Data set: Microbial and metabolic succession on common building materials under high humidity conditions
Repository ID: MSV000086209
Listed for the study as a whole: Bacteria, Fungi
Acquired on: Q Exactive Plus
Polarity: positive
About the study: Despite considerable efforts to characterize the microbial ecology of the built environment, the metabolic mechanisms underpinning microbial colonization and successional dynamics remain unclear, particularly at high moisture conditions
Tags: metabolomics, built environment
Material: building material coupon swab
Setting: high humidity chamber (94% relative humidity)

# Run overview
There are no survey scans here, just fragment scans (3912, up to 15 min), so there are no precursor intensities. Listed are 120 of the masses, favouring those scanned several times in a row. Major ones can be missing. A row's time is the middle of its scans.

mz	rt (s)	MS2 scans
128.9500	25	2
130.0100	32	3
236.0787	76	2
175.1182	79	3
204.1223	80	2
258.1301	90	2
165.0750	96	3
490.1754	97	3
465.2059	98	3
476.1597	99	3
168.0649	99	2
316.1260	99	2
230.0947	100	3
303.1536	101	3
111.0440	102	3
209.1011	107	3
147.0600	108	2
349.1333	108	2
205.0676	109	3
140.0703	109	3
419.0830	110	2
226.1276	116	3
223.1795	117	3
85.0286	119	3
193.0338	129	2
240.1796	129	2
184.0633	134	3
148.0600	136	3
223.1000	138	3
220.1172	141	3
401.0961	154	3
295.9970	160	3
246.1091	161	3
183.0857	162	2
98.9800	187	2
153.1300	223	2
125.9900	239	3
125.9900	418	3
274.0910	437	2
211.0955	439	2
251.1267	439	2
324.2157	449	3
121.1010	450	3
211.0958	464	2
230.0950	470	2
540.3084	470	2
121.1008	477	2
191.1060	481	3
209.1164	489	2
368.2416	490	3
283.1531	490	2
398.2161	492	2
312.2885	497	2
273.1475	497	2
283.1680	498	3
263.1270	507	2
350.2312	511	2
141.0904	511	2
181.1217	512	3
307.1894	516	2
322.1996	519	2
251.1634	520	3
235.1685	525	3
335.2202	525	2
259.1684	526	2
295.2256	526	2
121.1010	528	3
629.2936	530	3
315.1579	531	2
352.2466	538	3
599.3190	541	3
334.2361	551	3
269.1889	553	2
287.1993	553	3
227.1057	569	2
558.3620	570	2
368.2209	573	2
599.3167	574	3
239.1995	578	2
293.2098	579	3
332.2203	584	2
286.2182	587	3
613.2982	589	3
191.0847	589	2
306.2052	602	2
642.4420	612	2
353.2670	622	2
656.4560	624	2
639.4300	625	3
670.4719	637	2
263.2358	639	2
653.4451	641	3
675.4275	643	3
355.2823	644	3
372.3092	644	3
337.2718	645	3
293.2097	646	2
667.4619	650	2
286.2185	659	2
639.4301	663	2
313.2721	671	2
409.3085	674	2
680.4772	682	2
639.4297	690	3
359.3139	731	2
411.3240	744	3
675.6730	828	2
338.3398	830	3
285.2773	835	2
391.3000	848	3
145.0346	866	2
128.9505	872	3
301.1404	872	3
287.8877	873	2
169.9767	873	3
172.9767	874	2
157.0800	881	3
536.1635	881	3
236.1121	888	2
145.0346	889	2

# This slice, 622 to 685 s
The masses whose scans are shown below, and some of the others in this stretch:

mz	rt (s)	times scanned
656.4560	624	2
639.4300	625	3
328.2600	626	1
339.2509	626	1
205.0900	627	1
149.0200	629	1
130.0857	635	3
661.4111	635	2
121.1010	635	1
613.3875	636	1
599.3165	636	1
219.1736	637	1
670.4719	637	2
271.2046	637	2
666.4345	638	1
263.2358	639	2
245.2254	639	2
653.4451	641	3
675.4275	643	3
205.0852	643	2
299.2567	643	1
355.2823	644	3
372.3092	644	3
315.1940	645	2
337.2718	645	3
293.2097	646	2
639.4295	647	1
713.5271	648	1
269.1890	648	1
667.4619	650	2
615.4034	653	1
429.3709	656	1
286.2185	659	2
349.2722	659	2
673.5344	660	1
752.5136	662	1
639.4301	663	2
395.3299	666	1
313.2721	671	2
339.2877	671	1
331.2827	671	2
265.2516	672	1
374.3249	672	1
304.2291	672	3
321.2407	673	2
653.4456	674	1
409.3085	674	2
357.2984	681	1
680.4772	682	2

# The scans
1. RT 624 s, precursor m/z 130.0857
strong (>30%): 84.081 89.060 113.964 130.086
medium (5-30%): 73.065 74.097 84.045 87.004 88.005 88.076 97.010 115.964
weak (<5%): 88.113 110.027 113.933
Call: Assigned product ions: 89.060 C4H9O2+, 84.081 C5H10N+. Ion formula C6H12NO2+; adduct and structure open. Class: Carboxylic acids and derivatives.

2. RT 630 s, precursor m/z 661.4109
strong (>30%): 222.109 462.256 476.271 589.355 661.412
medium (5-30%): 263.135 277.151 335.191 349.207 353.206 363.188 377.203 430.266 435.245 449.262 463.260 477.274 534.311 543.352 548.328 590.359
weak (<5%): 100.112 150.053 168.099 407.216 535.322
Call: Likely formula C33H58N4O8 ([M+Na]+, ion C33H58N4NaO8+).
Ranked candidates for C33H58N4O8 [M+Na]+: 16% Sporidesmolide-I, CC(C)CC1N=C(O)C(C(C)C)N=C(O)C(C(C)C)OC(=O)C(CC(C)C)N(C)C(=O)C(C(C)C)N=C(O)C(C(C)C)OC1=O | 14% CC(C)CC1NC(=O)C(C(C)C)NC(=O)CC(C)COC(=O)C(CC(C)C)N(C)C(=O)C(C(C)C)NC(=O)C(C(C)C)OC1=O | 70% something else

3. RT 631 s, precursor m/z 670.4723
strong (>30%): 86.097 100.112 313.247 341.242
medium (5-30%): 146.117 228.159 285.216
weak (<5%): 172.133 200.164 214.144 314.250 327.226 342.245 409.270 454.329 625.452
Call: Fragments: 285.216 C15H29N2O3+, 228.159 C12H22NO3+, 100.112 C6H14N+, 86.097 C5H12N+. Likely formula C34H60N4O8 ([M+NH4]+, ion C34H64N5O8+). Class: Peptidomimetics.
Ranked candidates for C34H60N4O8 [M+NH4]+: 26% Sporidesmolide II, CCC(C)C1N=C(O)C(C(C)C)OC(=O)C(CC(C)C)N(C)C(=O)C(C(C)C)N=C(O)C(C(C)C)OC(=O)C(CC(C)C)N=C1O | 74% something else

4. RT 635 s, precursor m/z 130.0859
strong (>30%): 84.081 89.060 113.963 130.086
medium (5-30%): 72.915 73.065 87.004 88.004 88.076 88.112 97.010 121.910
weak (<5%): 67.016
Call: Ion formula C6H12NO2+; adduct and structure open. Class: Carboxylic acids and derivatives.

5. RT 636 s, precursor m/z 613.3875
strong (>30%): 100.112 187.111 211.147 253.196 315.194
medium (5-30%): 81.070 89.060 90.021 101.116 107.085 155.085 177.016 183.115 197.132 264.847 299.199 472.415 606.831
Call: Low-mass fragments fit 155.085 C12H11+, 107.085 C8H11+, 100.112 C6H14N+, 89.060 C4H9O2+, 81.070 C6H9+. No formula scored well. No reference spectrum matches.

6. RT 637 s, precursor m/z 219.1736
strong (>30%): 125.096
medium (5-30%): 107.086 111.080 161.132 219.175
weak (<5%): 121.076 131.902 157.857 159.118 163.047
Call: Likely formula C15H22O ([M+H]+, ion C15H23O+).

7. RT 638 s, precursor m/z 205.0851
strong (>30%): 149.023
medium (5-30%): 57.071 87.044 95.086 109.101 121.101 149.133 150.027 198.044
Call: Ion formula C12H13O3+; adduct and structure open.

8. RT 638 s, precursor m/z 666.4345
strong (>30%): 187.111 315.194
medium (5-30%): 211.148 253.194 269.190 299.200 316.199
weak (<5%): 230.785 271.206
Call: Likely formula C40H56O7 ([M+NH4]+, ion C40H60NO7+).

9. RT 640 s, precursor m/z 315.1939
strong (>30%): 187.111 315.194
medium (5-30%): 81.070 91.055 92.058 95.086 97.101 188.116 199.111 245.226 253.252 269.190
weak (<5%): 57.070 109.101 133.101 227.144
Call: Assigned product ions: 269.190 C19H25O+, 199.111 C14H15O+, 187.111 C13H15O+. Tentative: 1,4a-dimethyl-9-oxo-7-propan-2-yl-3,4,10,10a-tetrahydro-2H-phenanthrene-1-carboxylic acid (C20H26O3, [M+H]+), C(C)(C)c1ccc2c(c1)C(=O)CC1C(C)(C(=O)O)CCCC21C, or a close isomer. Class: Lipids and lipid-like molecules / Prenol lipids.

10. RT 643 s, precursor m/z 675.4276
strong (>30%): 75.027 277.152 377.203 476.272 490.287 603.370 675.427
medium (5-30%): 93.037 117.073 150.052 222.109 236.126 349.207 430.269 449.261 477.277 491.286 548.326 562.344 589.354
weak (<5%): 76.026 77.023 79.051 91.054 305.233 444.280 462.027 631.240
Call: Fragments: 603.370 C30H52N4NaO7+, 490.287 C24H41N3NaO6+, 476.272 C23H39N3NaO6+, 277.152 C13H22N2NaO3+. Likely formula C34H60N4O8 ([M+Na]+, ion C34H60N4NaO8+). Class: Peptidomimetics.
Ranked candidates for C34H60N4O8 [M+Na]+: 6% CC(C)CC1NC(=O)C(C(C)C)NC(=O)C(C(C)C)OC(=O)C(CC(C)C)N(C)C(=O)C(C(C)C)NC(=O)C(CC(C)C)OC1=O | 5% Sporidesmolide II, CCC(C)C1N=C(O)C(C(C)C)OC(=O)C(CC(C)C)N(C)C(=O)C(C(C)C)N=C(O)C(C(C)C)OC(=O)C(CC(C)C)N=C1O | 4% CC(C)CC1C(=O)OC(C(C)C)C(=O)NC(C(C)C)C(=O)N(C)C(CC(C)C)C(=O)OC(C(C)C)C(=O)NC(C(C)C)C(=O)N1C (in silico) | 3% CCC(C)C1C(=O)OC(C(C)C)C(=O)NC(C(C)C)C(=O)N(C)C(CC(C)C)C(=O)OC(C(C)C)C(=O)NC(C(C)C)C(=O)N1C (in silico) | 82% something else

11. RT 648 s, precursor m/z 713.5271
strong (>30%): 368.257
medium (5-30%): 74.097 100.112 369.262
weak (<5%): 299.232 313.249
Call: Low-mass fragments fit 100.112 C6H14N+, 74.097 C4H12N+. Ranked ion formulas (unconfirmed): C39H73N2O9+, score 0.41. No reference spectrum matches.

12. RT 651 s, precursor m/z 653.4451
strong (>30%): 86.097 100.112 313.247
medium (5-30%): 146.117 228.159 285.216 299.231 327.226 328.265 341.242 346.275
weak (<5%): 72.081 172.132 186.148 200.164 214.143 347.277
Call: This mass peaks at the same time as that of scan 3, and the two masses fit one molecule, C34H60N4O8, as [M+NH4]+ there and [M+H]+ here. [M+H]+ of C34H60N4O8; a weak lead is Sporidesmolide II, CCC(C)C1N=C(O)C(C(C)C)OC(=O)C(CC(C)C)N(C)C(=O)C(C(C)C)N=C(O)C(C(C)C)OC(=O)C(CC(C)C)N=C1O or something close to it. Class: Peptidomimetics.

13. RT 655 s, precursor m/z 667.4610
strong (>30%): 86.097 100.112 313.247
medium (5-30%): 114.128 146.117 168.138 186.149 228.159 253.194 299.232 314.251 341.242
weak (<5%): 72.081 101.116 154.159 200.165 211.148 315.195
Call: Fragments: 341.242 C18H33N2O4+, 313.247 C17H33N2O3+, 100.112 C6H14N+, 86.097 C5H12N+. [M+H]+ of C35H62N4O8; a weak lead is Sporidesmolide V, CCC(C)C1N=C(O)C(C(C)C)OC(=O)C(CC(C)C)N(C)C(=O)C(C(C)C)N=C(O)C(CC(C)C)OC(=O)C(CC(C)C)N=C1O or something close to it.
Ranked candidates for C35H62N4O8 [M+H]+: 13% Sporidesmolide V, CCC(C)C1N=C(O)C(C(C)C)OC(=O)C(CC(C)C)N(C)C(=O)C(C(C)C)N=C(O)C(CC(C)C)OC(=O)C(CC(C)C)N=C1O | 87% something else

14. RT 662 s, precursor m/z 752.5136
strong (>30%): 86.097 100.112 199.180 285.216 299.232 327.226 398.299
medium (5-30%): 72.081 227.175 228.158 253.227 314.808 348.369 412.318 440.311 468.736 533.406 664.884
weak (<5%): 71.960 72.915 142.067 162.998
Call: Low-mass fragments fit 100.112 C6H14N+, 86.097 C5H12N+, 72.081 C4H10N+. Commonly read as 86.097 (leucine or isoleucine immonium), though other structures fit. No formula scored well. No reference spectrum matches.

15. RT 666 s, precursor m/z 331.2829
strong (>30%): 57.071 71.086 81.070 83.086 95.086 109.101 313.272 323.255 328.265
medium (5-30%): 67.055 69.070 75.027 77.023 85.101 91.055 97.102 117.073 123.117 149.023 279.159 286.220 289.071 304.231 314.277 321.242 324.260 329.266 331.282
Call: Mass differences fit H2O to 313.272. Ion formula C19H39O4+; adduct and structure open.

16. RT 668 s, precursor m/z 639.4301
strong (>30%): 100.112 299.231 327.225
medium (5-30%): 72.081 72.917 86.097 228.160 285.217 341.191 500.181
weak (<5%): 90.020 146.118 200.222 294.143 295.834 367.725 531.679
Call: Low-mass fragments fit 100.112 C6H14N+, 86.097 C5H12N+, 72.081 C4H10N+. Commonly read as 86.097 (leucine or isoleucine immonium), though other structures fit. No formula scored well. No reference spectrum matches.

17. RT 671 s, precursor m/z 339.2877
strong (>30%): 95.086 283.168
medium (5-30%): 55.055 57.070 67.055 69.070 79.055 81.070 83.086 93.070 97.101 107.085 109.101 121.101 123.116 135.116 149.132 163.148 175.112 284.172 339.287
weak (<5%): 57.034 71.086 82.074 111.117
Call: Ion formula C21H39O3+; adduct and structure open.

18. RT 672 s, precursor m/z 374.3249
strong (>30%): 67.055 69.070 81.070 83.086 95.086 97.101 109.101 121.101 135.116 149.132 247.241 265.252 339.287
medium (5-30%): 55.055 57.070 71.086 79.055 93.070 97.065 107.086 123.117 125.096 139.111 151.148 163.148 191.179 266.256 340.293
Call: Assigned product ions: 265.252 C18H33O+, 121.101 C9H13+. Lipid MG 18:1 (C21H40O4, [M+NH4]+), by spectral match. The chain is known only by its carbons and double bonds. (monoacylglycerol)

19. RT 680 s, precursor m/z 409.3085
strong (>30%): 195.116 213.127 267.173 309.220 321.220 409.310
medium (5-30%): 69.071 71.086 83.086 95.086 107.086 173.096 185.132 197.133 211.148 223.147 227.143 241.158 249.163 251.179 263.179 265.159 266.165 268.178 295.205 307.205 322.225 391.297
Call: Ion formula C28H41O2+; adduct and structure open. This scan alone may not settle the call.

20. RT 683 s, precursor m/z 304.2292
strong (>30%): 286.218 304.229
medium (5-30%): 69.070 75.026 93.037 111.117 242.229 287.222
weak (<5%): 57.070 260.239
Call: Low-mass fragments fit 111.117 C8H15+, 69.070 C5H9+. No formula scored well. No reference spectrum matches.

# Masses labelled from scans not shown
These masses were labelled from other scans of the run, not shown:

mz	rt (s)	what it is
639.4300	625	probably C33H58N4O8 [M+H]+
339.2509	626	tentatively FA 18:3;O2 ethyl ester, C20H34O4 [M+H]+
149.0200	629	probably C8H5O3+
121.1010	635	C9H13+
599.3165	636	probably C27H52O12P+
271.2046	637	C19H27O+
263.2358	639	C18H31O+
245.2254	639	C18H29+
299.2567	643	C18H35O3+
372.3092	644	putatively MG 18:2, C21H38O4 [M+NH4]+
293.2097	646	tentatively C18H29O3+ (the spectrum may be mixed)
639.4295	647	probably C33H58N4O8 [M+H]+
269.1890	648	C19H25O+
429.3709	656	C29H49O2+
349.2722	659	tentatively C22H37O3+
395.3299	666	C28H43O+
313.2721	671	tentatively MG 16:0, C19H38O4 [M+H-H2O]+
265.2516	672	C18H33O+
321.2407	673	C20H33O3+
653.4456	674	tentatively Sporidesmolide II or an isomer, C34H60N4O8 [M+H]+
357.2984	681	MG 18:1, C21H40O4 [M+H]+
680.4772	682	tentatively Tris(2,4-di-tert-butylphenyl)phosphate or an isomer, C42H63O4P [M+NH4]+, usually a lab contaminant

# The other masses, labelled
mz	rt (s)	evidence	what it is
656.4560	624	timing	probably [M+NH4]+ of the molecule that gives 639.4300 (C33H58N4O8)
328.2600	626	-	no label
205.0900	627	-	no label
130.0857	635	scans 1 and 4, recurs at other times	C6H12NO2+ (perhaps background, or a peak's tail)
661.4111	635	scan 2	probably C33H58N4O8 [M+Na]+
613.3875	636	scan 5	no label
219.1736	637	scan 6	probably C15H22O [M+H]+
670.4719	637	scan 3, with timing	probably [M+NH4]+ of the molecule that gives 653.4451 (tentatively Sporidesmolide II or an isomer)
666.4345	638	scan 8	probably C40H56O7 [M+NH4]+
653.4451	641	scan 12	tentatively Sporidesmolide II or an isomer, C34H60N4O8 [M+H]+
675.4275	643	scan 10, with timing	probably [M+Na]+ of the molecule that gives 653.4451 (tentatively Sporidesmolide II or an isomer)
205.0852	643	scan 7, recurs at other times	C12H13O3+ (perhaps background, or a peak's tail)
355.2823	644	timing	probably [M+H]+ of the molecule that gives 372.3092 (putatively MG 18:2)
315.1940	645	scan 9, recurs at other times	tentatively 1,4a-dimethyl-9-oxo-7-propan-2-yl-3,4,10,10a-tetrahydro-2H-phenanthrene-1-carboxylic acid or an isomer, C20H26O3 [M+H]+ (perhaps background, or a peak's tail)
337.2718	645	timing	probably [M+H-H2O]+ of the molecule that gives 372.3092 (putatively MG 18:2)
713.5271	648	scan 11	no label
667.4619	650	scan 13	tentatively Sporidesmolide V or an isomer, C35H62N4O8 [M+H]+
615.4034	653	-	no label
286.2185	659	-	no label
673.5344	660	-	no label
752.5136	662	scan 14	no label
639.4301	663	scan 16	no label
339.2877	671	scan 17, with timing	probably [M+H-H2O]+ of the molecule that gives 374.3249 (putatively MG 18:1)
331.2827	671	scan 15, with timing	probably [M+H]+ of the molecule that gives 313.2721 (tentatively MG 16:0)
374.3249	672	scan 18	putatively MG 18:1, C21H40O4 [M+NH4]+
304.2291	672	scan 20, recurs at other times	no label (perhaps background, or a peak's tail)
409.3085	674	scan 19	probably C28H41O2+

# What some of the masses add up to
- At 625 s, 2 masses probably come from one molecule, C33H58N4O8: 639.4300 [M+H]+ and 656.4560 [M+NH4]+.
- At 641 s, 3 masses probably come from one molecule, tentatively Sporidesmolide II or an isomer (C34H60N4O8): 653.4451 [M+H]+, 675.4275 [M+Na]+ and 670.4719 [M+NH4]+.
- At 644 s, 3 masses probably come from one molecule, putatively MG 18:2 (C21H38O4): 372.3092 [M+NH4]+, 355.2823 [M+H]+ and 337.2718 [M+H-H2O]+.
- At 671 s, 2 masses probably come from one molecule, tentatively MG 16:0 (C19H38O4): 313.2721 [M+H-H2O]+ and 331.2827 [M+H]+.
- At 672 s, 2 masses probably come from one molecule, putatively MG 18:1 (C21H40O4): 374.3249 [M+NH4]+ and 339.2877 [M+H-H2O]+.